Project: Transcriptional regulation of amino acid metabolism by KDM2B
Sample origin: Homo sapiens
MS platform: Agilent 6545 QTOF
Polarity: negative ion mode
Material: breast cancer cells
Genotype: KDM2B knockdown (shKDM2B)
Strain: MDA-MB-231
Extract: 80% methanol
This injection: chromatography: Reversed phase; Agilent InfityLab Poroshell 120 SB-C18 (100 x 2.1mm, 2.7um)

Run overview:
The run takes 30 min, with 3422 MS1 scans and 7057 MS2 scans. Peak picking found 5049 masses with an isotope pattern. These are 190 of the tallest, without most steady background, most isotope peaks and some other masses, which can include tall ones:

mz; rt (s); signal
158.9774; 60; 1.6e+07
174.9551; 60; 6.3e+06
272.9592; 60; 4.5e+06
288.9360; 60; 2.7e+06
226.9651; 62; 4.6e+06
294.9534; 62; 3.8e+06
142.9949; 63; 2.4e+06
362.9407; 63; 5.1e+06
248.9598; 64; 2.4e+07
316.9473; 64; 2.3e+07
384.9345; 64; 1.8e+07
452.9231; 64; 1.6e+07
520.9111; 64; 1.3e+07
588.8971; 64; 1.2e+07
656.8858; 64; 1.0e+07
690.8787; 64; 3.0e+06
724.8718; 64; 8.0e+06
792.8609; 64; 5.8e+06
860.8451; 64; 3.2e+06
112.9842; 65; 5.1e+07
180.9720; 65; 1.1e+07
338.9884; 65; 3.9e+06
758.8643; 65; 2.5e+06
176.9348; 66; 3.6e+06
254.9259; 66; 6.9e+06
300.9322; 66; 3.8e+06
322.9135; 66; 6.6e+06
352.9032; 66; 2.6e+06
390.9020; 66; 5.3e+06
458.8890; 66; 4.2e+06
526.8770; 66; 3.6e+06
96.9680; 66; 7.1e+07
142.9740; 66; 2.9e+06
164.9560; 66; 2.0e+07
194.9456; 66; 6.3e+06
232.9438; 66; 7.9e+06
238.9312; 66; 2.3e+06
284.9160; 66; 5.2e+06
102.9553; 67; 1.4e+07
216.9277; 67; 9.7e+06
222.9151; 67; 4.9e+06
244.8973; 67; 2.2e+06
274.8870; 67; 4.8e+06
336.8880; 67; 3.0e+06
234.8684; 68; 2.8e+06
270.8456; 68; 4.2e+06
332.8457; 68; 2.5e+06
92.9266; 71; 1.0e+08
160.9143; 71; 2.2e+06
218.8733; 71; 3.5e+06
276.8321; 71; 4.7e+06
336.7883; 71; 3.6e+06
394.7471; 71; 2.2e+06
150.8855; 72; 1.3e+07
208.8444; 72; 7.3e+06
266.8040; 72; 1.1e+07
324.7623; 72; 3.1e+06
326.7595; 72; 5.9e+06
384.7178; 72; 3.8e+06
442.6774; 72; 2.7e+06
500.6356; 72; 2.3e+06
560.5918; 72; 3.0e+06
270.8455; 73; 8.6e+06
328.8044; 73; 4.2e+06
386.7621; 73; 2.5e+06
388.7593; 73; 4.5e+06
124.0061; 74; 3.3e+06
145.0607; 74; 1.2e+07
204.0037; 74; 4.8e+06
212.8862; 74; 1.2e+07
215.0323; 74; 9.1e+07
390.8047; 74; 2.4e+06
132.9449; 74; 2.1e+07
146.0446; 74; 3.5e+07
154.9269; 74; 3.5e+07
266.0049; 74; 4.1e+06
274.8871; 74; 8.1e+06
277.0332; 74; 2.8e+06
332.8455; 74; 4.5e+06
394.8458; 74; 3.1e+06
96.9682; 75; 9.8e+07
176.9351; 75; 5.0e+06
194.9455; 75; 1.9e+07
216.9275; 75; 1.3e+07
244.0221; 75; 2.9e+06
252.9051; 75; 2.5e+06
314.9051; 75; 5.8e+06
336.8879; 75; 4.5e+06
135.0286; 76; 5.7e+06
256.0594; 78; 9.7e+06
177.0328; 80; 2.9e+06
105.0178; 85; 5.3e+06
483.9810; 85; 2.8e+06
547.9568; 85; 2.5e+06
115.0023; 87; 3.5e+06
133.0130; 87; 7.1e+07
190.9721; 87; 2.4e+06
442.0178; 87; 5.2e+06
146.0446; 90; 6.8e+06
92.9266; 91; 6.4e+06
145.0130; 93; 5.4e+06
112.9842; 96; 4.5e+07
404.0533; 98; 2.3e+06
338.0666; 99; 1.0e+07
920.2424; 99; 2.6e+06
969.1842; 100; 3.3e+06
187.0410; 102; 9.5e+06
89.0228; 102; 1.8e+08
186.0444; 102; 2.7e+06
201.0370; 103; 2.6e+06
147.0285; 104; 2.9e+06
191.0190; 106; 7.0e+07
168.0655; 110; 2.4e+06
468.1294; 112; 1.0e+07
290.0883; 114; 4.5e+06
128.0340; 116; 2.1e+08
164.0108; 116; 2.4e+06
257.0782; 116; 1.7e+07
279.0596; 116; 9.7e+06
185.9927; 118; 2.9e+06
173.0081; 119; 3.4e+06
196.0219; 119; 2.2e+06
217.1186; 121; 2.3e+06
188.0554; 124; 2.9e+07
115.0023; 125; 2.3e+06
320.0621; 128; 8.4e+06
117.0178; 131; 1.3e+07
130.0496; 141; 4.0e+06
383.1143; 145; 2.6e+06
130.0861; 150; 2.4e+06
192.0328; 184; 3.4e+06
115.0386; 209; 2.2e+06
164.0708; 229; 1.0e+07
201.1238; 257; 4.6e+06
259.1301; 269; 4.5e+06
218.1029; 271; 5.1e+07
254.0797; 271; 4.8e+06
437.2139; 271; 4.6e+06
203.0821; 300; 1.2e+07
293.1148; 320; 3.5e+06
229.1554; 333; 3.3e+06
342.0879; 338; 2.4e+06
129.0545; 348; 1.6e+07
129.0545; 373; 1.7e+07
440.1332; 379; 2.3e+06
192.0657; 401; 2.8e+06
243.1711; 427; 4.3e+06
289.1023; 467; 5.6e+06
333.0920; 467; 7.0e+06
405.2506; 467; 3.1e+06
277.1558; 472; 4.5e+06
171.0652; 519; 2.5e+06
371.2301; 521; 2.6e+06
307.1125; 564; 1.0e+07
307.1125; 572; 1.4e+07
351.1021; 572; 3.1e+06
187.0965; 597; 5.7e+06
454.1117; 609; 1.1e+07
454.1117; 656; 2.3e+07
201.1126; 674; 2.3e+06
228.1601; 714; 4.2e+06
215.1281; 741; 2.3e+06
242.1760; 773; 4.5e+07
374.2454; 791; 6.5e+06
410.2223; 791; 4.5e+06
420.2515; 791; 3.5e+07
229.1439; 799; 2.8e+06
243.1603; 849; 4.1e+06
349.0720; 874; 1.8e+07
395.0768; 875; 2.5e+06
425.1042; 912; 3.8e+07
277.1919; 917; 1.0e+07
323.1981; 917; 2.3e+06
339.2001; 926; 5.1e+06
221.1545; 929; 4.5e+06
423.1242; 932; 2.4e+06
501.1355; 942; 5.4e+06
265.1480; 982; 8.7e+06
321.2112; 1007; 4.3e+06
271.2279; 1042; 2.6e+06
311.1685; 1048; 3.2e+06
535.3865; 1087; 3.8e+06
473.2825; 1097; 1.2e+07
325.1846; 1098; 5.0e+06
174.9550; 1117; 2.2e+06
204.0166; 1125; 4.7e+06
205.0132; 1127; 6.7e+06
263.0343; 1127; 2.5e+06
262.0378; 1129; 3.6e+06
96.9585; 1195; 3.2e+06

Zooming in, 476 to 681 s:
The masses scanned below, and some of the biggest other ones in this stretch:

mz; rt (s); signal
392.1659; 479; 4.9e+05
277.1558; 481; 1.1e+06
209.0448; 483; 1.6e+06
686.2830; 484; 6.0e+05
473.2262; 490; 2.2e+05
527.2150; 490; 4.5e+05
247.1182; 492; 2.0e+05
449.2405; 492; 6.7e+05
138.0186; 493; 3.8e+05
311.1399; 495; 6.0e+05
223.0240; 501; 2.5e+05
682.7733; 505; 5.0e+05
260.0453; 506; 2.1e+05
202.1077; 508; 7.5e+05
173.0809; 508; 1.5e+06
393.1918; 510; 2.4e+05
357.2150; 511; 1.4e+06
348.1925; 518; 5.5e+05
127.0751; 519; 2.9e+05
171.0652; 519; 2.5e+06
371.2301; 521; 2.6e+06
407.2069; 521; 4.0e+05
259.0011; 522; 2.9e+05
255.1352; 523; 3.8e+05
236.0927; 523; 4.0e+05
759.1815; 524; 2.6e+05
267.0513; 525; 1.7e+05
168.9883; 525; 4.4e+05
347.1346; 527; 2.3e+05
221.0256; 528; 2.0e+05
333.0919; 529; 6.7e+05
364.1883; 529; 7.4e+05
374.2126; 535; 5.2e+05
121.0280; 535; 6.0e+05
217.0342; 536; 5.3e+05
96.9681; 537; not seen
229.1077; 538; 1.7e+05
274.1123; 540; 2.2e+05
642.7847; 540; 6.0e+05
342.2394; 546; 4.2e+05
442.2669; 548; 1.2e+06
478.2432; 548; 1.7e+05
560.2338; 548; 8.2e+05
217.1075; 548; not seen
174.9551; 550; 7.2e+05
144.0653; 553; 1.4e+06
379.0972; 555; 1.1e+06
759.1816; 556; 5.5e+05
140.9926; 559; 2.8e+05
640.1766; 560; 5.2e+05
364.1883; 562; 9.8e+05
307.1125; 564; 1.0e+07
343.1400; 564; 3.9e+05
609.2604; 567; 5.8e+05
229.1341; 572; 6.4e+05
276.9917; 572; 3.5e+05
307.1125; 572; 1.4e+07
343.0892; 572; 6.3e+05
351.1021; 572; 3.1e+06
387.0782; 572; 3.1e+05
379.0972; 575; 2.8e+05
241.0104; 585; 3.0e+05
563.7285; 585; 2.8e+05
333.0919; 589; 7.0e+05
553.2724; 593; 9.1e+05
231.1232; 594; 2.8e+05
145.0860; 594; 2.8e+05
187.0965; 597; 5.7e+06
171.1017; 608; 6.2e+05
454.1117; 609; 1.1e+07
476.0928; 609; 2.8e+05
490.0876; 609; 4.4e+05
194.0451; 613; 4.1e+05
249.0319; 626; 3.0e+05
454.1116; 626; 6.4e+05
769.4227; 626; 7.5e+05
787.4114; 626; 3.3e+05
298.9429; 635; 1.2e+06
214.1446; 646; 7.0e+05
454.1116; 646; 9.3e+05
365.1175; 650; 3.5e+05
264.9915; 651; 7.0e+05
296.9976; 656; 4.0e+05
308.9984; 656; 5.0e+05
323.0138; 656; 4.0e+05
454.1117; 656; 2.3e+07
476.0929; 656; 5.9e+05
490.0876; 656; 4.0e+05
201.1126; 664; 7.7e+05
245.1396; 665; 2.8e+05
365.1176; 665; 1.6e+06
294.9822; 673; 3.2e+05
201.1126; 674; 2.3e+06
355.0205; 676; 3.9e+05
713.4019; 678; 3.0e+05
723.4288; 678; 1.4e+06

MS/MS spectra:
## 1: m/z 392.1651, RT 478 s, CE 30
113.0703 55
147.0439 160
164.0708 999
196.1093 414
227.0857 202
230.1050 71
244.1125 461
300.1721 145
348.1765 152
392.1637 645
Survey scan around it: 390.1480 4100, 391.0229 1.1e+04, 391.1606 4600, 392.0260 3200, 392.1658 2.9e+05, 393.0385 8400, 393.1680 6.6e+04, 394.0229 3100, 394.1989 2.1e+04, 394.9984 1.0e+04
The ion is C19H26N3O4S-. Likely class: Carboxylic acids and derivatives.
Annotated peaks:
113.0703 C5H9N2O-
147.0439 C9H7O2-
164.0708 C9H10NO2-
196.1093 C11H16O3-•
227.0857 C18H11-
392.1637 precursor

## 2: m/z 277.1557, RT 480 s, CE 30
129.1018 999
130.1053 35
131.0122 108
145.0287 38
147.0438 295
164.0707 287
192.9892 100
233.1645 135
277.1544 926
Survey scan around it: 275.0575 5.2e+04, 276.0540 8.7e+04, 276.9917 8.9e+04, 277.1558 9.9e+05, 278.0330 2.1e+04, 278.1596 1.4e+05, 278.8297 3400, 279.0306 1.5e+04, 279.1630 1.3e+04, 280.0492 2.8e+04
The ion is C15H21N2O3-. Likely class: Carboxylic acids and derivatives.
Annotated peaks:
129.1018 C6H13N2O-
147.0438 C9H7O2-
164.0707 C9H10NO2-
233.1645 C14H21N2O- loss of CO2
277.1544 precursor

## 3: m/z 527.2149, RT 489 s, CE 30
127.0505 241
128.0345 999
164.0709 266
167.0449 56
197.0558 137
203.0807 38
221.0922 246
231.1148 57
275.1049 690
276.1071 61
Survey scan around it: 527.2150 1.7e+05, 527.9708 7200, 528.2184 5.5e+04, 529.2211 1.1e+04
C26H31N4O8-; most likely C26H32N4O8 as [M-H]-. No structure assigned.
Annotated peaks:
127.0505 C5H7N2O2-
128.0345 C5H6NO3-
164.0709 C9H10NO2-
167.0449 C7H7N2O3-
197.0558 C8H9N2O4-
221.0922 C11H13N2O3-
275.1049 C19H15O2-
Possible structures for C26H32N4O8 [M-H]- (probability):
NC(Cc1ccccc1)C(=O)NC(CO)C(=O)NC(CCC(=O)O)C(=O)NC(Cc1ccccc1)C(=O)O (in silico): 0.14
something else: 0.86

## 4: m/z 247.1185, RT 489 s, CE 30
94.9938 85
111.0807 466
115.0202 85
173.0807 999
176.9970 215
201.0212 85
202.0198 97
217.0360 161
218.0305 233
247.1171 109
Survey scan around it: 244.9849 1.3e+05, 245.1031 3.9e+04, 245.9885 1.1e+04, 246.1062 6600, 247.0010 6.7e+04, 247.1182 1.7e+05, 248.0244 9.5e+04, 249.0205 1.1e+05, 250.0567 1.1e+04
The ion is C11H19O6-.
Annotated peaks:
111.0807 C7H11O-
173.0807 C8H13O4- loss of C3H6O2
247.1171 precursor

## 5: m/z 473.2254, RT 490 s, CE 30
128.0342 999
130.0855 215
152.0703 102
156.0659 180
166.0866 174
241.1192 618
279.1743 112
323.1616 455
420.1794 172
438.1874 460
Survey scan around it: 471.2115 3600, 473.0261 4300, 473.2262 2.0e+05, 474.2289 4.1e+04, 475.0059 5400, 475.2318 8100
C20H33N4O9-; most likely C20H34N4O9 as [M-H]-. No structure assigned.
Annotated peaks:
128.0342 C5H6NO3-
130.0855 C6H12NO2-
152.0703 C8H10NO2-
156.0659 C7H10NO3-
166.0866 C9H12NO2-
241.1192 C14H15N3O-•
323.1616 C19H21N3O2-•

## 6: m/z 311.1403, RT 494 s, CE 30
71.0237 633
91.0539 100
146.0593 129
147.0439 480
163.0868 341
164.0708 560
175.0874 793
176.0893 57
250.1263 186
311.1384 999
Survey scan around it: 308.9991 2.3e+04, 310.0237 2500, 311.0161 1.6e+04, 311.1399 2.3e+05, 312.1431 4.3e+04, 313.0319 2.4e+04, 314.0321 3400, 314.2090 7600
The ion is C18H19N2O3-. Likely class: Carboxylic acids and derivatives.
Annotated peaks:
71.0237 C2H3N2O-
91.0539 C7H7-
146.0593 C9H8NO-
147.0439 C9H7O2-
163.0868 C9H11N2O-
164.0708 C9H10NO2-
311.1384 precursor

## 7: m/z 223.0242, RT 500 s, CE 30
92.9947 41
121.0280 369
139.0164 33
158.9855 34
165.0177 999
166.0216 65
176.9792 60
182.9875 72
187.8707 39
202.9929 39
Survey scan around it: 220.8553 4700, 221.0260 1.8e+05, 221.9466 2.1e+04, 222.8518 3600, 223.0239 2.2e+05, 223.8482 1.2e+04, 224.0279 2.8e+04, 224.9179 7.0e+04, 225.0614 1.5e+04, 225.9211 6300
C10H7O6-; most likely C10H8O6 as [M-H]-. No structure assigned.
Annotated peaks:
121.0280 C7H5O2-
165.0177 C8H5O4- loss of C2H2O2
Possible structures for C10H8O6 [M-H]- (probability):
4-(carboxymethoxycarbonyl)benzoic acid, O=C(O)COC(=O)c1ccc(C(=O)O)cc1 (in silico): 0.08
O=C1OCC(O)(O)OC(=O)c2ccc1cc2: 0.08
3-(carboxymethoxycarbonyl)benzoic acid, O=C(O)COC(=O)c1cccc(C(=O)O)c1: 0.08
O=C1OC(O)C(O)OC(=O)c2ccc1cc2: 0.05
something else: 0.71

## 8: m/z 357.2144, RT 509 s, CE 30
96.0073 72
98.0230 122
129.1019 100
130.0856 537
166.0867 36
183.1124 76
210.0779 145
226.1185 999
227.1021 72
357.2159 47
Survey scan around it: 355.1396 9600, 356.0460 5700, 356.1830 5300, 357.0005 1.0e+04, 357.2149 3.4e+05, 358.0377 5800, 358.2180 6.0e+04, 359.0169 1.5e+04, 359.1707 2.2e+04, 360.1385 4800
The ion is C16H29N4O5-.
Annotated peaks:
129.1019 C6H13N2O-
130.0856 C6H12NO2-
183.1124 C9H15N2O2-
210.0779 C13H10N2O-•
226.1185 C10H16N3O3-
227.1021 C10H15N2O4-

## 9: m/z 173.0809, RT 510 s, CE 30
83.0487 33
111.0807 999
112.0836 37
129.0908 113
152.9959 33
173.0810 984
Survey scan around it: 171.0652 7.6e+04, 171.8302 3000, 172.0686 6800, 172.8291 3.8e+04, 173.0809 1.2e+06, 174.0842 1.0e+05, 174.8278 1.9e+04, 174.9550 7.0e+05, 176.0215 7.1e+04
C8H13O4-; most likely C8H14O4 as [M-H]-. No structure assigned.
Annotated peaks:
111.0807 C7H11O- loss of CH2O3
129.0908 C7H13O2- loss of CO2
173.0810 precursor
Possible structures for C8H14O4 [M-H]- (probability):
Suberic acid, O=C(O)CCCCCCC(=O)O: 0.23
something else: 0.77

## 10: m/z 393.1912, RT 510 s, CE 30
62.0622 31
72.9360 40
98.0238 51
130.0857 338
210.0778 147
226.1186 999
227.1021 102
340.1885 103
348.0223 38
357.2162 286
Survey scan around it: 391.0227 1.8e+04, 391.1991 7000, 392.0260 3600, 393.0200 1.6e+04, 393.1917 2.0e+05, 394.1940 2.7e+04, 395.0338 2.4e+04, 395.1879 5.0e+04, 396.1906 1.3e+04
C16H30ClN4O5-; most likely C16H30N4O5 as [M+Cl]-. No structure assigned. Another ion of the same compound would help confirm this.
Annotated peaks:
98.0238 C4H4NO2-
130.0857 C6H12NO2-
210.0778 C10H13ClN3-
226.1186 C10H16N3O3-
227.1021 C10H15N2O4-

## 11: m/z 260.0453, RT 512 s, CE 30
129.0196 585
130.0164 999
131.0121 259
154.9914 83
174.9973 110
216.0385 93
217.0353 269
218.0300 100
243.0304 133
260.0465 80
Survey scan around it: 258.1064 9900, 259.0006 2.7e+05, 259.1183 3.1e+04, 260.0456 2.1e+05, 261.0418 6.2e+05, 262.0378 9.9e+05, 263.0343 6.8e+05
Not annotated.

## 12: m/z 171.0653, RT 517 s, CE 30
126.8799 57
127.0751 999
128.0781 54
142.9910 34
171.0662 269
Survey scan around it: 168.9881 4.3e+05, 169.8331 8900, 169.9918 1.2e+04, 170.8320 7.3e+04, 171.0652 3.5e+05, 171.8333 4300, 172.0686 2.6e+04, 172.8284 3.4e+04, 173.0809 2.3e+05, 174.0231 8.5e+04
C8H11O4-; most likely C8H12O4 as [M-H]-. No structure assigned.
Annotated peaks:
127.0751 C7H11O2- loss of CO2
171.0662 precursor

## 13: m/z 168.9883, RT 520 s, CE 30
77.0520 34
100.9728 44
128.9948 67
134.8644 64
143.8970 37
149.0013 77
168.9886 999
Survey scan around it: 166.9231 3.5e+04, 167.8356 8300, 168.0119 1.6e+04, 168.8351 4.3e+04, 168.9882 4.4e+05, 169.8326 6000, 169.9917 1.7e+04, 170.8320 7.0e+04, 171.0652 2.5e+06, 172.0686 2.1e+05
Reads as inorganic or metal-containing ion. This scan alone may not settle the call.

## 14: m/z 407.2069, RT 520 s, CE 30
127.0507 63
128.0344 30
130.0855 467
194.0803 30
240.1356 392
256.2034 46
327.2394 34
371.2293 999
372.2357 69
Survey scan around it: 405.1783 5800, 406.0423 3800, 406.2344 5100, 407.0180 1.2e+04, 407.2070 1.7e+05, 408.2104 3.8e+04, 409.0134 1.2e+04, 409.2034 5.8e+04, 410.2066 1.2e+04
The ion is C17H32ClN4O5-. Another ion of the same compound would help confirm this.

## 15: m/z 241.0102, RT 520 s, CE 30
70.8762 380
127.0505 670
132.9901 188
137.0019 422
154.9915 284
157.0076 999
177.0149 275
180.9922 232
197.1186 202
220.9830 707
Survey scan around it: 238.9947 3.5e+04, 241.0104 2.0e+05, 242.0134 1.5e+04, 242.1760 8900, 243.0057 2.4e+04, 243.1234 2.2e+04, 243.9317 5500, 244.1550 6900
The ion is C6H4F7O2-. This scan alone may not settle the call.

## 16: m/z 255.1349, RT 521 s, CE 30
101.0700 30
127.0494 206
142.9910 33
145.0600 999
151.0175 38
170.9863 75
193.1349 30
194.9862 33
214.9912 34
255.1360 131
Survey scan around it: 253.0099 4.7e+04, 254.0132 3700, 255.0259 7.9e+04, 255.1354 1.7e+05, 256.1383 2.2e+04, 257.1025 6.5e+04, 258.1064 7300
Best ion formula, uncertain: C12H19N2O4-. This spectrum alone may not be enough to confirm it.
Annotated peaks:
127.0494 C5H7N2O2-
145.0600 C5H9N2O3-
255.1360 precursor
Possible structures for C12H20N2O4 [M-H]- (probability):
5-amino-2-(hept-2-enoylamino)-5-oxopentanoic acid, CCCCC=CC(=O)NC(CCC(N)=O)C(=O)O (in silico): 0.08
N(2)-[(2E)-3-methylhex-2-enoyl]-glutamine, CCCC(C)=CC(=O)NC(CCC(N)=O)C(=O)O: 0.05
something else: 0.87

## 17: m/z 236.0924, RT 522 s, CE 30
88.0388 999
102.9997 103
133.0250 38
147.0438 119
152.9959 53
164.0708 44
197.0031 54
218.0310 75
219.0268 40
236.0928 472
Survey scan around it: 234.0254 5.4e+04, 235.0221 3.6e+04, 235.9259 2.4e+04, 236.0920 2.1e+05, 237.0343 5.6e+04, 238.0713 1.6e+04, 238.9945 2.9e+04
Best ion formula, uncertain: C12H14NO4-. This spectrum alone may not be enough to confirm it.
Annotated peaks:
88.0388 C3H6NO2-
147.0438 C9H7O2- loss of C3H7NO2
164.0708 C9H10NO2- loss of C3H4O2
236.0928 precursor

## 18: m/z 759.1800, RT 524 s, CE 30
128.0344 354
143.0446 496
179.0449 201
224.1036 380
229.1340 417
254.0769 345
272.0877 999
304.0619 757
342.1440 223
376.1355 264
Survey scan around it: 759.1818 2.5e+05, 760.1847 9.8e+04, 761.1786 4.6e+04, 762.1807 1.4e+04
Unknown.

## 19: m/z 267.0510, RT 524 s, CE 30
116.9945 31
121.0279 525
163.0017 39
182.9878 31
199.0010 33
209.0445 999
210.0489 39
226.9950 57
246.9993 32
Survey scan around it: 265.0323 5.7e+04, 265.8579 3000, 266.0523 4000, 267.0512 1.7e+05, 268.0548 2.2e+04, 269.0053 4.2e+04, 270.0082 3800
C12H11O7-; most likely C12H12O7 as [M-H]-. No structure assigned.
Annotated peaks:
121.0279 C7H5O2-
209.0445 C10H9O5- loss of C2H2O2
Possible structures for C12H12O7 [M-H]- (probability):
O=C(O)COC(=O)c1ccc(C(=O)OCCO)cc1 (in silico): 0.14
something else: 0.86

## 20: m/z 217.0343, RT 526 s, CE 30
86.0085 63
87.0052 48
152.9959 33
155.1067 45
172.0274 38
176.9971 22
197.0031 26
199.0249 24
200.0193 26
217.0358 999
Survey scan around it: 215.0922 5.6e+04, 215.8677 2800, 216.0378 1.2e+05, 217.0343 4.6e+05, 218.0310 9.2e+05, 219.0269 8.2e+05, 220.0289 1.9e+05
No annotation.

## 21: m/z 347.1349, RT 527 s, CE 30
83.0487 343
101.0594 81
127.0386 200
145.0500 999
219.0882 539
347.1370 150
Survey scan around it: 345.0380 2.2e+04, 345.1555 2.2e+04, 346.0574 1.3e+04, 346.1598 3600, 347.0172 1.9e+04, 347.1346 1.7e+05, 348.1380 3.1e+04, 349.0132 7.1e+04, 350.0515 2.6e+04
Ranked ion formulas (unconfirmed): C16H19N4O5-, score 0.17.

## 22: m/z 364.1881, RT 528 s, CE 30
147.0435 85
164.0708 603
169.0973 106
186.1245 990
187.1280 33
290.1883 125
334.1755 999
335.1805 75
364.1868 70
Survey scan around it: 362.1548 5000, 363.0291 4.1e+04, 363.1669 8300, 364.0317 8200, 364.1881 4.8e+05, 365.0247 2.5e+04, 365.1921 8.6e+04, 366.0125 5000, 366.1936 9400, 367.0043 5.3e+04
Tentatively Leu-Ser-Phe, CC(C)CC(N)C(=O)NC(CO)C(=O)NC(Cc1ccccc1)C(=O)O or a related isomer (C18H27N3O5, [M-H]-).
Annotated peaks:
147.0435 C9H7O2-
164.0708 C9H10NO2-
169.0973 C8H13N2O2-
334.1755 C17H24N3O4- loss of CH2O
364.1868 precursor
Possible structures for C18H27N3O5 [M-H]- (probability):
Leu-Ser-Phe, CC(C)CC(N)C(=O)NC(CO)C(=O)NC(Cc1ccccc1)C(=O)O: 0.19
Ile-Ser-Phe, CCC(C)C(N)C(=O)NC(CO)C(=O)NC(Cc1ccccc1)C(=O)O: 0.10
something else: 0.71

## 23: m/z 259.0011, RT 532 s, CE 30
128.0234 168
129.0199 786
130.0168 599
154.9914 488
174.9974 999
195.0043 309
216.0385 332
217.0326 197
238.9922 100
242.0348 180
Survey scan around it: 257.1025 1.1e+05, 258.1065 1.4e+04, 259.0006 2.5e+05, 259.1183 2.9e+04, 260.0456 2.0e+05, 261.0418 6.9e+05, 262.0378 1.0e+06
Neutral losses: HF to 238.9922.

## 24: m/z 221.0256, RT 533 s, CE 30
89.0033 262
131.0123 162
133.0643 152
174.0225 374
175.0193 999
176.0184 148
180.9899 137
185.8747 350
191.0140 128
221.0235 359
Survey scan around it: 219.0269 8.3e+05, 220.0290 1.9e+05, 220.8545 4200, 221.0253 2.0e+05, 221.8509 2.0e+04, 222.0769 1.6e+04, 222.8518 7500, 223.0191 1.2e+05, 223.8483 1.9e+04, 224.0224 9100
Neutral losses: CH2O to 191.0140, CH2O2 to 175.0193.

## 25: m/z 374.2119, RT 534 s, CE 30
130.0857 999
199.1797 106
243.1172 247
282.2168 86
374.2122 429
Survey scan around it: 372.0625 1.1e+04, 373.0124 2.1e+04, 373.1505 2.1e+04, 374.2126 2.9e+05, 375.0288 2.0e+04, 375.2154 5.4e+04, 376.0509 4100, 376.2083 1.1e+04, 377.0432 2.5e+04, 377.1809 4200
The ion is C17H32N3O4S-. Likely class: Carboxylic acids and derivatives.
Annotated peaks:
130.0857 C6H12NO2-
199.1797 C11H23N2O-
282.2168 C15H28N3O2- loss of C2H4O2S
374.2122 precursor

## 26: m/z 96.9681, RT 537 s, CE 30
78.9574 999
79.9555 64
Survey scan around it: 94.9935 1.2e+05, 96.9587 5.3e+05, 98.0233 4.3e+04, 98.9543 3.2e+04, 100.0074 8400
Reads as inorganic or metal-containing ion.

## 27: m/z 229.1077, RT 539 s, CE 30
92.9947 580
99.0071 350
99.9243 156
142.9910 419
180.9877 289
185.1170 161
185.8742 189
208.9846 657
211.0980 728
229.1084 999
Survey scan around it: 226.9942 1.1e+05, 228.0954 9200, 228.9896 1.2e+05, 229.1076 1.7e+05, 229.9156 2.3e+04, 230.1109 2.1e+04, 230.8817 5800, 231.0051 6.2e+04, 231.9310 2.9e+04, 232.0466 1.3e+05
Neutral losses: CO2 to 185.1170.

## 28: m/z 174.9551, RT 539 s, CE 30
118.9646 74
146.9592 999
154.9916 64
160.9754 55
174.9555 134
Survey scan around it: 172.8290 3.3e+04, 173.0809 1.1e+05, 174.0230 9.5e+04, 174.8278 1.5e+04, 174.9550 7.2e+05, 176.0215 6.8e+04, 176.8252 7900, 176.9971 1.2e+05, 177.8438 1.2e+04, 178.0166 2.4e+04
Probably not a sample metabolite as such: calcium adduct ion, CaC3H3O6-. This scan alone may not settle the call.

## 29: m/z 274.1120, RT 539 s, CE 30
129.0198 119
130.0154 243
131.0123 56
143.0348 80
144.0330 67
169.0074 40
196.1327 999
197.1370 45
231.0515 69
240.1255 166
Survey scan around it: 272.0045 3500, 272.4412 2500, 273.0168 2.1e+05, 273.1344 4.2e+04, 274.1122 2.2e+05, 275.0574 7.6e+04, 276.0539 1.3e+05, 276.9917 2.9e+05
Ranked ion formulas (unconfirmed): C12H20NO4S-, score 0.16.

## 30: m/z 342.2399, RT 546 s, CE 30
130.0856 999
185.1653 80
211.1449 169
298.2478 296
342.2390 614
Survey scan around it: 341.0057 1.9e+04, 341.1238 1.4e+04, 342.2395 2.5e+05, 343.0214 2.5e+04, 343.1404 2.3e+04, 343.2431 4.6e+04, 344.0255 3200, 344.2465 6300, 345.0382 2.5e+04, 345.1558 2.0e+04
C17H32N3O4-; most likely C17H33N3O4 as [M-H]-. No structure assigned.
Annotated peaks:
130.0856 C6H12NO2-
185.1653 C10H21N2O-
298.2478 C16H32N3O2- loss of CO2
342.2390 precursor

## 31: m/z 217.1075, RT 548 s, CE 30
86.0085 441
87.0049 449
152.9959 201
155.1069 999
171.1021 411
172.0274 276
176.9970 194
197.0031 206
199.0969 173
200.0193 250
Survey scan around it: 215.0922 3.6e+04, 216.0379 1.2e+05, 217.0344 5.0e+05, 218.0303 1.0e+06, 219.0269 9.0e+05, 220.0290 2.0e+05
No confident match or formula.

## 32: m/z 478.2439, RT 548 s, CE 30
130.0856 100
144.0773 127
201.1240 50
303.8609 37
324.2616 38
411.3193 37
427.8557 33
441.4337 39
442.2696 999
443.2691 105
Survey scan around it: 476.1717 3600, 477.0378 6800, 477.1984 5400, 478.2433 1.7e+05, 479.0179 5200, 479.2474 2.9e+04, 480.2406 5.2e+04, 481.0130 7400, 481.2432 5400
Best ion formula, uncertain: C20H37ClN5O6-.

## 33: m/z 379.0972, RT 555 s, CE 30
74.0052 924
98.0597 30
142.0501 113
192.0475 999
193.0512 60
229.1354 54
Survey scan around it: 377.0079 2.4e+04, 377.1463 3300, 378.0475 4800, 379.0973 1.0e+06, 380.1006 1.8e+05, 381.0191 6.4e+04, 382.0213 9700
C17H19N2O6S-; most likely C17H20N2O6S as [M-H]-. No structure assigned.
Annotated peaks:
142.0501 C6H8NO3-
192.0475 C10H10NOS-
Possible structures for C17H20N2O6S [M-H]- (probability):
CC1(C)SC(C(NC(=O)Cc2ccccc2)C(=O)O)N(C=O)C1C(=O)O: 0.17
CC1(C)SC2C(NC(=O)C(C(=O)O)c3ccccc3)C(O)N2C1C(=O)O: 0.12
CC1(C)SC(C(C=O)NC(=O)C(C(=O)O)c2ccccc2)NC1C(=O)O: 0.05
CC1(NC(=O)Cc2ccccc2)SC(C)(C)C(C(=O)O)(C(=O)O)N1C=O: 0.05
something else: 0.61

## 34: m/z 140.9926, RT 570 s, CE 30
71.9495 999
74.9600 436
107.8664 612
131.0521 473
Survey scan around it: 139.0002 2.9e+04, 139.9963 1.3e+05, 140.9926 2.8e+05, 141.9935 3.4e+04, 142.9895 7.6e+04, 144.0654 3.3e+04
Reads as inorganic or metal-containing ion.

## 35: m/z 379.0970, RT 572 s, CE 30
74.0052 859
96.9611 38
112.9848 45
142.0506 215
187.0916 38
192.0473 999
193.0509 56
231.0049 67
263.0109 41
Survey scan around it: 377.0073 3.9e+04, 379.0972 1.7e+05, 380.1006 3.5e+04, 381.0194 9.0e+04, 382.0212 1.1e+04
C17H19N2O6S-; most likely C17H20N2O6S as [M-H]-. No structure assigned.
Annotated peaks:
142.0506 C6H8NO3-
192.0473 C10H10NOS-
263.0109 C11H7N2O4S-
Possible structures for C17H20N2O6S [M-H]- (probability):
CC1(C)SC(C(NC(=O)Cc2ccccc2)C(=O)O)N(C=O)C1C(=O)O: 0.17
CC1(C)SC2C(NC(=O)C(C(=O)O)c3ccccc3)C(O)N2C1C(=O)O: 0.12
CC1(C)SC(C(C=O)NC(=O)C(C(=O)O)c2ccccc2)NC1C(=O)O: 0.05
CC1(NC(=O)Cc2ccccc2)SC(C)(C)C(C(=O)O)(C(=O)O)N1C=O: 0.05
something else: 0.61

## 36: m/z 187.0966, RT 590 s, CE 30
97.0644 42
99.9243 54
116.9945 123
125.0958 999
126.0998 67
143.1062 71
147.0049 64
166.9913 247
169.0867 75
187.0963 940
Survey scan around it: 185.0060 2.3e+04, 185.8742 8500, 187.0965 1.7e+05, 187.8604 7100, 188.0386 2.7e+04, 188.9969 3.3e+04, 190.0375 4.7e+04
C9H15O4-; most likely C9H16O4 as [M-H]-. No structure assigned.
Annotated peaks:
97.0644 C6H9O- loss of C3H6O3
125.0958 C8H13O- loss of CH2O3
143.1062 C8H15O2- loss of CO2
187.0963 precursor
Possible structures for C9H16O4 [M-H]- (probability):
Azelaic acid, O=C(O)CCCCCCCC(=O)O: 0.32
Aspinonene, CC(O)C=CC(O)(CO)C1OC1C: 0.03
something else: 0.65

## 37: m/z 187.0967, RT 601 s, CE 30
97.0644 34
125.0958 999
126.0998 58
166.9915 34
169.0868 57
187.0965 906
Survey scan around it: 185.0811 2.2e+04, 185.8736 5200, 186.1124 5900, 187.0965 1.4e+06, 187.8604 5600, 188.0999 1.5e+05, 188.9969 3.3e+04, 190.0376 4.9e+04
C9H15O4-; most likely C9H16O4 as [M-H]-. No structure assigned.
Annotated peaks:
125.0958 C8H13O- loss of CH2O3
187.0965 precursor
Possible structures for C9H16O4 [M-H]- (probability):
Azelaic acid, O=C(O)CCCCCCCC(=O)O: 0.32
Aspinonene, CC(O)C=CC(O)(CO)C1OC1C: 0.03
something else: 0.65

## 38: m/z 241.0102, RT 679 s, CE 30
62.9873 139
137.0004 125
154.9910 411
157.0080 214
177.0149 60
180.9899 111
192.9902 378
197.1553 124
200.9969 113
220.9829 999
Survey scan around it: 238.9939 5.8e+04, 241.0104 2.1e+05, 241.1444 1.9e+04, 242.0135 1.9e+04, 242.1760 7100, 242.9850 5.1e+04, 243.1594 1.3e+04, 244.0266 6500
Best ion formula, uncertain: C6H4F7O2-.

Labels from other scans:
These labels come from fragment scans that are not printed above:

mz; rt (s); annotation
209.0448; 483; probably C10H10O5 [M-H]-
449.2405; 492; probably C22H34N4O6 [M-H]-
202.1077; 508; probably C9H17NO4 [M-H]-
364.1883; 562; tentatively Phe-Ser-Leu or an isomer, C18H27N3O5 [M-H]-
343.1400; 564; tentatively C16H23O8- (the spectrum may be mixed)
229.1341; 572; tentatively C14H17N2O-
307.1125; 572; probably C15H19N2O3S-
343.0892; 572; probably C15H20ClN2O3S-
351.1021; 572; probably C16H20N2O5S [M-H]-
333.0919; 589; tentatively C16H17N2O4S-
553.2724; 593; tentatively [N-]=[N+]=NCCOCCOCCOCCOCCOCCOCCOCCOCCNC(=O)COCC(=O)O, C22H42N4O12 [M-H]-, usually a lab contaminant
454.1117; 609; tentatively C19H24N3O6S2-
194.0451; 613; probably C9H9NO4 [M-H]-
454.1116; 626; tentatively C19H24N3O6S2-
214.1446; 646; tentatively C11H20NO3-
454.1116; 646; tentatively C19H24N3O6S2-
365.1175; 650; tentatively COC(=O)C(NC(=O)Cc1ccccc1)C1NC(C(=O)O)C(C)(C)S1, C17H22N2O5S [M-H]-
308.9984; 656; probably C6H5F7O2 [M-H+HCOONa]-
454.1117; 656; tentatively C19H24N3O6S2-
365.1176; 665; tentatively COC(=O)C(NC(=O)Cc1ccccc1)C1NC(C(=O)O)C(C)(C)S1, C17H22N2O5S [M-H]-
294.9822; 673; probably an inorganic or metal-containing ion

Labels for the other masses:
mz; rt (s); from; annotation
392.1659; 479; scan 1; C19H26N3O4S-
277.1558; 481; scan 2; C15H21N2O3-
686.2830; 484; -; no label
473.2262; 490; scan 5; probably C20H34N4O9 [M-H]-
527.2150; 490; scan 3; probably C26H32N4O8 [M-H]-
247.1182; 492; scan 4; C11H19O6-
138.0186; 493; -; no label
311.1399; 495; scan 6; C18H19N2O3-
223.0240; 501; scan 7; probably C10H8O6 [M-H]-
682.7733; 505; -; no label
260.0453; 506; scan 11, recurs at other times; no label (perhaps background, or a peak's tail)
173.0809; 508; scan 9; probably C8H14O4 [M-H]-
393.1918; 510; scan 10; probably C16H30N4O5 [M+Cl]-
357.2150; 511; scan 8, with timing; probably [M-H]- of the molecule that gives 393.1918 (C16H30N4O5)
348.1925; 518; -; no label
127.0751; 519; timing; probably an in-source fragment of the molecule that gives 171.0652 (C8H12O4)
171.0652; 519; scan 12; probably C8H12O4 [M-H]-
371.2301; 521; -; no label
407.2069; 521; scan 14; probably C17H32ClN4O5-
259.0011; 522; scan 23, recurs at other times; no label (perhaps background, or a peak's tail)
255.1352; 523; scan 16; tentatively C12H19N2O4-
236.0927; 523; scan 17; tentatively C12H14NO4-
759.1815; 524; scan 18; no label
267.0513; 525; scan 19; probably C12H12O7 [M-H]-
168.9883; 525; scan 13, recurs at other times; probably an inorganic or metal-containing ion (perhaps background, or a peak's tail)
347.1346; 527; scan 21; no label
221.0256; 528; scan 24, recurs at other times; no label (perhaps background, or a peak's tail)
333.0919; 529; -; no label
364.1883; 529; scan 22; tentatively Leu-Ser-Phe or an isomer, C18H27N3O5 [M-H]-
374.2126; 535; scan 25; C17H32N3O4S-
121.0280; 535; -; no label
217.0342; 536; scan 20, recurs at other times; no label (perhaps background, or a peak's tail)
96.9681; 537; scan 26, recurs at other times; probably an inorganic or metal-containing ion (not in the survey scan, so doubtful) (perhaps background, or a peak's tail)
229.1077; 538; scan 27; no label
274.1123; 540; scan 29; no label
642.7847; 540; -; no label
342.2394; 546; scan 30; probably C17H33N3O4 [M-H]-
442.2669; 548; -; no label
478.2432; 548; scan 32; tentatively C20H37ClN5O6-
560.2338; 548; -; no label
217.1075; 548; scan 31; no label
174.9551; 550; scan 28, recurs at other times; probably a calcium adduct ion (perhaps background, or a peak's tail)
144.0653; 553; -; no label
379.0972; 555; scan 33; probably C17H20N2O6S [M-H]-
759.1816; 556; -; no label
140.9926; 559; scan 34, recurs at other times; probably an inorganic or metal-containing ion (perhaps background, or a peak's tail)
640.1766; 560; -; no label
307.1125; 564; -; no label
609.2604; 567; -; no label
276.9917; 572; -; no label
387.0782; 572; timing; probably [M+Cl]- of the molecule that gives 351.1021 (C16H20N2O5S)
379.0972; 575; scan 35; probably C17H20N2O6S [M-H]-
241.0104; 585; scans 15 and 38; probably C6H4F7O2-
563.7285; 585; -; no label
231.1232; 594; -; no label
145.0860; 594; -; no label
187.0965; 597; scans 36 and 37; probably C9H16O4 [M-H]-
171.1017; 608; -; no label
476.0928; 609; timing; probably [M+Na-2H]- of the molecule that gives 454.1117 (tentatively C19H25N3O6S2)
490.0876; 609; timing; probably [M+Cl]- of the molecule that gives 454.1117 (tentatively C19H25N3O6S2)
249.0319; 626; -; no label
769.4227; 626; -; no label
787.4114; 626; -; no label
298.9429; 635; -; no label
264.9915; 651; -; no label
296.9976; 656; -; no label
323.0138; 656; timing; probably [M-H+CH3COONa]- of the molecule that gives 308.9984 (C6H5F7O2)
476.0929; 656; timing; probably [M+Na-2H]- of the molecule that gives 454.1117 (tentatively C19H25N3O6S2)
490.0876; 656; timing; probably [M+Cl]- of the molecule that gives 454.1117 (tentatively C19H25N3O6S2)
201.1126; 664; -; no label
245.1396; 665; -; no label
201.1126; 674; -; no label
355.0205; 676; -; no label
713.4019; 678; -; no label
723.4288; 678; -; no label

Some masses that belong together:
- At 510 s, 2 masses probably come from one molecule, C16H30N4O5: 393.1918 [M+Cl]- and 357.2150 [M-H]-.
- At 519 s, 2 masses probably come from one molecule, C8H12O4: 171.0652 [M-H]- and 127.0751 fragment.
- At 572 s, 2 masses probably come from one molecule, C16H20N2O5S: 351.1021 [M-H]- and 387.0782 [M+Cl]-.
- At 609 s, 3 masses probably come from one molecule, C19H25N3O6S2: 454.1117 [M-H]-, 490.0876 [M+Cl]- and 476.0928 [M+Na-2H]-.
- At 656 s, 2 masses probably come from one molecule, C6H5F7O2: 308.9984 [M-H+HCOONa]- and 323.0138 [M-H+CH3COONa]-.
- At 656 s, 3 masses probably come from one molecule, C19H25N3O6S2: 454.1117 [M-H]-, 490.0876 [M+Cl]- and 476.0929 [M+Na-2H]-.